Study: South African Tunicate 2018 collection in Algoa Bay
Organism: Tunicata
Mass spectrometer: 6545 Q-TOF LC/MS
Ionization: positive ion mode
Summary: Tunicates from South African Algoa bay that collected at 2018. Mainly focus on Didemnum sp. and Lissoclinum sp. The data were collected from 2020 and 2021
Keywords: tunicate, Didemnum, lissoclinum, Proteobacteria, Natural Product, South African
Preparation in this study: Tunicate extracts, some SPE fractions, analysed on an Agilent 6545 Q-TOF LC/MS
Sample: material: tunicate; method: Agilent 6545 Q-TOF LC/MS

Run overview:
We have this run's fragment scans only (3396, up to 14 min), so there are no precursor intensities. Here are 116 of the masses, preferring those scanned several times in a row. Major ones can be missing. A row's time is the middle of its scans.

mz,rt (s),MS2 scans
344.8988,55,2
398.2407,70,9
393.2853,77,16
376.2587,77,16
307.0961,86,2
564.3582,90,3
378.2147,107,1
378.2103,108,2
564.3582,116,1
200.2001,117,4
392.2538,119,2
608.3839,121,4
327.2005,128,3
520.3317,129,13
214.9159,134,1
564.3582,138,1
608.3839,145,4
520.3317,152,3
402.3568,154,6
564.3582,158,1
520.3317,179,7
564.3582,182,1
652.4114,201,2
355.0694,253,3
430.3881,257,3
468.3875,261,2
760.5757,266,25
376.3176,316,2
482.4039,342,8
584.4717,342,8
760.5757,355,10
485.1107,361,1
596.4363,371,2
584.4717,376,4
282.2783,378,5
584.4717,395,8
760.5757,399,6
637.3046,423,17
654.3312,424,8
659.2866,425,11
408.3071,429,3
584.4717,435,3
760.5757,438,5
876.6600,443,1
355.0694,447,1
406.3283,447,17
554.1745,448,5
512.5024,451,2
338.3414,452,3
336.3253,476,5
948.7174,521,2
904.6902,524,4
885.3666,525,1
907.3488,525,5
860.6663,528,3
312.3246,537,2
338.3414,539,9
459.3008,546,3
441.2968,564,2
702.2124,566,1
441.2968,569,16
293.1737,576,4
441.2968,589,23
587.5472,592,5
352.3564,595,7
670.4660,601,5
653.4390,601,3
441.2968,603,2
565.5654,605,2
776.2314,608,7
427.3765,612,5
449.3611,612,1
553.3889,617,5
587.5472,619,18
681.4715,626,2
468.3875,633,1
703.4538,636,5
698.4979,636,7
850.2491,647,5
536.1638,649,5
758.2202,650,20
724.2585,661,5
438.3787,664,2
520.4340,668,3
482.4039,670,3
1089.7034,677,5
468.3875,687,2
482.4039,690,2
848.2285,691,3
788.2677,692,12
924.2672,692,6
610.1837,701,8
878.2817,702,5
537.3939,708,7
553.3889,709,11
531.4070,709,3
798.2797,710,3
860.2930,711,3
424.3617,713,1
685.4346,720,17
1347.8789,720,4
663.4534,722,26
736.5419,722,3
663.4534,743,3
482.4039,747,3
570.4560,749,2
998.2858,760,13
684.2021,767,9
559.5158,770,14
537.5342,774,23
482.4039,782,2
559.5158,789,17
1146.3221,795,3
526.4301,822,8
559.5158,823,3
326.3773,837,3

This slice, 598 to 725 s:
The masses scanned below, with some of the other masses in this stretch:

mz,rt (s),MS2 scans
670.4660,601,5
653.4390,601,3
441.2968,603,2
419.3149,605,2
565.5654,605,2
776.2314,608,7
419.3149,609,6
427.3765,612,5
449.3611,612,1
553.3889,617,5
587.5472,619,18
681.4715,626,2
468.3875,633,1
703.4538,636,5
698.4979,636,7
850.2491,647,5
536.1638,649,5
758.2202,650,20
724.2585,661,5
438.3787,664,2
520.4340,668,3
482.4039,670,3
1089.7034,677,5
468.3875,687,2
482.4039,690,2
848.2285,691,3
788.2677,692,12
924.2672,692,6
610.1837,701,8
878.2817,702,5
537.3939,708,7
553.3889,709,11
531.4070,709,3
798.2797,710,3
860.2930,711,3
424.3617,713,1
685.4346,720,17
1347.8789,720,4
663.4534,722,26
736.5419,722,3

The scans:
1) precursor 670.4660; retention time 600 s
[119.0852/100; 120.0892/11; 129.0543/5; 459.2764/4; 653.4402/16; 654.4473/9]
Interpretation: Best ion formula, uncertain: C40H64NO7+. Estimated probability 0.77.
Peak formulas, by exact mass:
- 119.0852 C9H11+
- 129.0543 C6H9O3+
- 653.4402 C40H61O7+ loss of NH3

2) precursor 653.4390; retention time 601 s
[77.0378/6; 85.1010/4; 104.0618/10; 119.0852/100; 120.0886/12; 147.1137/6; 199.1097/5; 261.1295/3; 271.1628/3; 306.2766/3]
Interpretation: Best ion formula, uncertain: C40H61O7+. This ion alone may not settle the call. Estimated probability 0.65.
Peak formulas, by exact mass:
- 77.0378 C6H5+
- 85.1010 C6H13+
- 104.0618 C8H8+•
- 119.0852 C9H11+

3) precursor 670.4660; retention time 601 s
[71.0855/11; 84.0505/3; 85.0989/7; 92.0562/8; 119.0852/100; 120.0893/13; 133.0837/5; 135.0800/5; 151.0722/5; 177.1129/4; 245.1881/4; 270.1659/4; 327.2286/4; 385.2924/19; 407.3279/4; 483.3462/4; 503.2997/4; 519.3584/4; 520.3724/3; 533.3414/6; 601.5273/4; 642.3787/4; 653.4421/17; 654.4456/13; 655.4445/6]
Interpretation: Best ion formula, uncertain: C40H64NO7+. A better scan would help confirm this. Estimated probability 0.75.
Peak formulas, by exact mass:
- 71.0855 C5H11+
- 119.0852 C9H11+
- 135.0800 C9H11O+
- 385.2924 C22H41O5+
- 483.3462 C31H47O4+ loss of C9H17NO3
- 653.4421 C40H61O7+ loss of NH3
- 654.4456 C40H62O7+•

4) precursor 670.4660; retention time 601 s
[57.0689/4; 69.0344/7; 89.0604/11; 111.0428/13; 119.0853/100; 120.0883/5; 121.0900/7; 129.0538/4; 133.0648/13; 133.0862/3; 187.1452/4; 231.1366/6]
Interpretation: Best ion formula, uncertain: C40H64NO7+. A better scan would help confirm this. Estimated probability 0.75.
Peak formulas, by exact mass:
- 57.0689 C4H9+
- 69.0344 C4H5O+
- 119.0853 C9H11+
- 133.0648 C9H9O+
- 231.1366 C15H19O2+

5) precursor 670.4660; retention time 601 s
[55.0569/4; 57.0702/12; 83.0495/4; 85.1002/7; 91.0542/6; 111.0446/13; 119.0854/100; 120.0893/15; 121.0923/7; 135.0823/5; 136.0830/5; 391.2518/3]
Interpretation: Best ion formula, uncertain: C40H64NO7+. A better scan would help confirm this. Estimated probability 0.75.
Peak formulas, by exact mass:
- 57.0702 C4H9+
- 85.1002 C6H13+
- 91.0542 C7H7+
- 111.0446 C6H7O2+
- 119.0854 C9H11+

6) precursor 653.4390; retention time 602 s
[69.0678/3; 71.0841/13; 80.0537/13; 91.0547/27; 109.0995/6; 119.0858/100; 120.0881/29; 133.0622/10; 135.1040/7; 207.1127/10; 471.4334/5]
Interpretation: Best ion formula, uncertain: C40H61O7+. This ion alone may not settle the call. Estimated probability 0.66.
Peak formulas, by exact mass:
- 91.0547 C7H7+
- 119.0858 C9H11+

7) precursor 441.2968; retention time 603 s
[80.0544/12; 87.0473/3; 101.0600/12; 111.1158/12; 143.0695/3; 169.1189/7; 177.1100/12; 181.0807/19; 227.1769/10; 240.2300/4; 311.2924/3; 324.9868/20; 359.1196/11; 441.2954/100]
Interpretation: Ion formula C26H42NaO4+; adduct and structure open. This ion alone may not settle the call.

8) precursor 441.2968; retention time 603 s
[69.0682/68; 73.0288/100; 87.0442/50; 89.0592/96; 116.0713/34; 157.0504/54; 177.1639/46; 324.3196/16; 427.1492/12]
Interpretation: [M+Na]+ of C26H42O4; a weak lead is Diisononyl phthalate, CC(C)CCCCCCOC(=O)c1ccccc1C(=O)OCCCCCCC(C)C or something close to it. Estimated probability 0.54. Class: Benzene and substituted derivatives. This ion alone may not settle the call.
Peak formulas, by exact mass:
- 73.0288 C3H5O2+
- 87.0442 C4H7O2+
- 157.0504 C7H9O4+
- 177.1639 C13H21+

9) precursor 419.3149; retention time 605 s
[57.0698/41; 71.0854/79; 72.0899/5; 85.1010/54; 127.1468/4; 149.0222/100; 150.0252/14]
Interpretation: Ion formula C26H43O4+; adduct and structure open. Estimated probability 0.97. Class: Benzene and substituted derivatives. A better scan would help confirm this.
Peak formulas, by exact mass:
- 57.0698 C4H9+
- 71.0854 C5H11+
- 85.1010 C6H13+

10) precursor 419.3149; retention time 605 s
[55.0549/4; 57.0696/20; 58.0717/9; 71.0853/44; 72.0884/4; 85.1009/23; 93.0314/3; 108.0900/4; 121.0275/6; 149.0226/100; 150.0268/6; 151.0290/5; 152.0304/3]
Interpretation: Candidate ion formulas, none certain: C26H43O4+, score 0.80. If right, neutral C26H42O4, [M+H]+. Assuming C26H43O4+: fragments: 149.0226 C8H5O3+, 121.0275 C7H5O2+, 85.1009 C6H13+, 71.0853 C5H11+, 57.0696 C4H9+. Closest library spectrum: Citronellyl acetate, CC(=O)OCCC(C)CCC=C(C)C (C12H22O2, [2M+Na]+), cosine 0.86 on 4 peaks; too weak to name it.

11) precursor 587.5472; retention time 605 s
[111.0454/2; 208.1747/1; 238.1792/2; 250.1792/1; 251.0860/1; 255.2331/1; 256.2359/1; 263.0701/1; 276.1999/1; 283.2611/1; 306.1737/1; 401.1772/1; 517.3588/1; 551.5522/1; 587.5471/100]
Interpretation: Ion formula C36H72N2NaO2+; adduct and structure open. This ion alone may not settle the call.

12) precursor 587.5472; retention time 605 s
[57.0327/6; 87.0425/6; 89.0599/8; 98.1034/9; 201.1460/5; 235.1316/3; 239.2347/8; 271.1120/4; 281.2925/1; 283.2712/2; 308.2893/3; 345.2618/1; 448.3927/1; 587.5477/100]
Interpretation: Ion formula C36H72N2NaO2+; adduct and structure open. This ion alone may not settle the call.

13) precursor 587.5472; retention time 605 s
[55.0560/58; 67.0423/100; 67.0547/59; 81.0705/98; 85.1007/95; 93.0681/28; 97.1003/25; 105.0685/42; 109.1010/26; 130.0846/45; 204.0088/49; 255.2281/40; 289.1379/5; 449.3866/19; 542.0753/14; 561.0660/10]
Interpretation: [M+Na]+ of C36H72N2O2; a weak lead is N-[2-(hexadecanoylamino)ethyl]octadecanamide, CCCCCCCCCCCCCCCCCC(=O)NCCNC(=O)CCCCCCCCCCCCCCC or something close to it. This ion alone may not settle the call. Estimated probability 0.61.
Peak formulas, by exact mass:
- 67.0547 C5H7+
- 81.0705 C6H9+
- 85.1007 C6H13+
- 97.1003 C7H13+
- 109.1010 C8H13+

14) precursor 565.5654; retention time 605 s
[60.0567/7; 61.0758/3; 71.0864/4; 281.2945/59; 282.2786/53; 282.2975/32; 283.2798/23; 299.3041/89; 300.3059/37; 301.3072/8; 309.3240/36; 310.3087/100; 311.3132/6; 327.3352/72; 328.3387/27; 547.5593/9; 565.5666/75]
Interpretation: Likely N-[2-(hexadecanoylamino)ethyl]octadecanamide, CCCCCCCCCCCCCCCCCC(=O)NCCNC(=O)CCCCCCCCCCCCCCC or a close isomer (C36H72N2O2, [M+H]+). Estimated probability 0.71.
Peak formulas, by exact mass:
- 71.0864 C5H11+
- 281.2945 C18H37N2+
- 282.2786 C18H36NO+
- 299.3041 C18H39N2O+
- 310.3087 C20H40NO+
- 327.3352 C20H43N2O+
- 565.5666 precursor

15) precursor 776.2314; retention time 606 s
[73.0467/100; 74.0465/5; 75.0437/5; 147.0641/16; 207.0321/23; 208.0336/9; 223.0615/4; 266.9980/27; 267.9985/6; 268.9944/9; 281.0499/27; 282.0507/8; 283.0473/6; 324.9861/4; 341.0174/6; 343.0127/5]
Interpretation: Reads as siloxane background ion. Estimated probability 0.95.

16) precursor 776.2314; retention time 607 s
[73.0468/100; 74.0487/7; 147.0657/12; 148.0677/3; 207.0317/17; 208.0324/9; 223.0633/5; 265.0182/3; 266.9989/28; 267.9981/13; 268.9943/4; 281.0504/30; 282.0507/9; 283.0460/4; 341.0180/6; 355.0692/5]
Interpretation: Reads as siloxane background ion. Estimated probability 0.95.

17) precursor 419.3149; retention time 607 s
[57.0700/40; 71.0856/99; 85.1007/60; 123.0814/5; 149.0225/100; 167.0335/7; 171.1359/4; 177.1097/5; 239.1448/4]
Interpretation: Candidate ion formulas, none certain: C26H43O4+, score 0.86. If right, neutral C26H42O4, [M+H]+. Assuming C26H43O4+: fragment formulas: 167.0335 C8H7O4+, 149.0225 C8H5O3+, 85.1007 C6H13+, 71.0856 C5H11+, 57.0700 C4H9+. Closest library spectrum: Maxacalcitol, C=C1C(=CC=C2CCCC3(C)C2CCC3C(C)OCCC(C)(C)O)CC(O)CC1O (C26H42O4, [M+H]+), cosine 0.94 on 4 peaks; too weak to name it.

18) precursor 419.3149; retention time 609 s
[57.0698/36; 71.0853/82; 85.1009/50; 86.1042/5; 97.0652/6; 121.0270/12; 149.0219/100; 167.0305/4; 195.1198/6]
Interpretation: Small ions: 97.0652 C6H9O+, 85.1009 C6H13+, 71.0853 C5H11+, 57.0698 C4H9+. Formula: undetermined. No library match.

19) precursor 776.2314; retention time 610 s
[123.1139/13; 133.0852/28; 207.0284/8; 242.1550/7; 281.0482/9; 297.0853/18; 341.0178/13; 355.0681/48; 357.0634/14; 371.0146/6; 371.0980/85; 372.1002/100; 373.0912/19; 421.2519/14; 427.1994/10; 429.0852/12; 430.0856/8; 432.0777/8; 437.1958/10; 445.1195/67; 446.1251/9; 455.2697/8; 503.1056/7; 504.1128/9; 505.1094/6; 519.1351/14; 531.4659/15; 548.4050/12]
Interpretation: Reads as siloxane background ion. A better scan would help confirm this. Estimated probability 0.93.

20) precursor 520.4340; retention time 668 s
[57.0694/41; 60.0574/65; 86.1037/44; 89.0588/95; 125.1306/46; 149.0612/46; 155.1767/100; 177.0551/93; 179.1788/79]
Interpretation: Small ions: 89.0588 C4H9O2+, 57.0694 C4H9+. Often a marker: 89.0588 (polyethylene glycol unit); isomers are possible. Formula: undetermined. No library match.

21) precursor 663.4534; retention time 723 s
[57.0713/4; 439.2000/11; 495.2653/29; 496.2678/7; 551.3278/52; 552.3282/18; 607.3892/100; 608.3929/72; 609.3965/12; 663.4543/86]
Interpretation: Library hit: Tris(2,4-di-tert-butylphenyl)phosphate; C42H63O4P; [M+H]+; CC(C)(C)c1ccc(OP(=O)(Oc2ccc(C(C)(C)C)cc2C(C)(C)C)Oc2ccc(C(C)(C)C)cc2C(C)(C)C)c(C(C)(C)C)c1.
Peak formulas, by exact mass:
- 495.2653 C30H40O4P+ loss of C12H24
- 551.3278 C34H48O4P+ loss of C8H16
- 607.3892 C38H56O4P+ loss of C4H8
- 663.4543 precursor

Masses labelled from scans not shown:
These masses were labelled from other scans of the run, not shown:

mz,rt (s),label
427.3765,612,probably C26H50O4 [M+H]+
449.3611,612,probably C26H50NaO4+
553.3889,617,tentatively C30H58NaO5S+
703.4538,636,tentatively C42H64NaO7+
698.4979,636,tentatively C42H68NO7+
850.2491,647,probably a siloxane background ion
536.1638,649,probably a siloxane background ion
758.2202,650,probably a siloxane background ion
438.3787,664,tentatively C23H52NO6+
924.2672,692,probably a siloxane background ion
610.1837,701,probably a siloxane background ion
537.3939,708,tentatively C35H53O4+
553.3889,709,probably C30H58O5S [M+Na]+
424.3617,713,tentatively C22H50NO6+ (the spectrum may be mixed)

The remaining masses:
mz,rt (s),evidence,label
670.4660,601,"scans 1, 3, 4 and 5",tentatively C40H64NO7+
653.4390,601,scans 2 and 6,tentatively C40H61O7+
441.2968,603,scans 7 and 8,"tentatively Diisononyl phthalate or an isomer, C26H42O4 [M+Na]+, usually a lab contaminant"
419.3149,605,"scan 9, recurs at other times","probably C26H43O4+ (perhaps background, or a peak's tail)"
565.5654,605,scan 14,"likely N-[2-(hexadecanoylamino)ethyl]octadecanamide or an isomer, C36H72N2O2 [M+H]+, usually a lab contaminant"
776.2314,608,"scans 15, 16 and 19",probably a siloxane background ion
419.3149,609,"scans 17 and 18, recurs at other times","unknown (perhaps background, or a peak's tail)"
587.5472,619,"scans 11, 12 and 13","tentatively N-[2-(hexadecanoylamino)ethyl]octadecanamide or an isomer, C36H72N2O2 [M+Na]+, usually a lab contaminant"
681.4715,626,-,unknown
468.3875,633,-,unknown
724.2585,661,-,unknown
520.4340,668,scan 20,unknown
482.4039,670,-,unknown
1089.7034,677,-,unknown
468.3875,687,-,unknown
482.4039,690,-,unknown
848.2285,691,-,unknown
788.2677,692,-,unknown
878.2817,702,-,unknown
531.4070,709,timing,probably [M+H]+ of the molecule that gives 553.3889 (C30H58O5S)
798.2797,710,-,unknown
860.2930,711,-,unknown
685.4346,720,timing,"probably [M+Na]+ of the molecule that gives 663.4534 (putatively Tris(2,4-di-tert-butylphenyl)phosphate), usually a lab contaminant"
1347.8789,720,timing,"probably [2M+Na]+ of the molecule that gives 663.4534 (putatively Tris(2,4-di-tert-butylphenyl)phosphate), usually a lab contaminant"
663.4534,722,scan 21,"putatively Tris(2,4-di-tert-butylphenyl)phosphate, C42H63O4P [M+H]+, usually a lab contaminant"
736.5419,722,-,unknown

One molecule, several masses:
- At 709 s, 2 masses probably come from one molecule, C30H58O5S: 553.3889 [M+Na]+ and 531.4070 [M+H]+.
- At 722 s, 3 masses probably come from one molecule, putatively Tris(2,4-di-tert-butylphenyl)phosphate (C42H63O4P), usually a lab contaminant: 663.4534 [M+H]+, 685.4346 [M+Na]+ and 1347.8789 [2M+Na]+.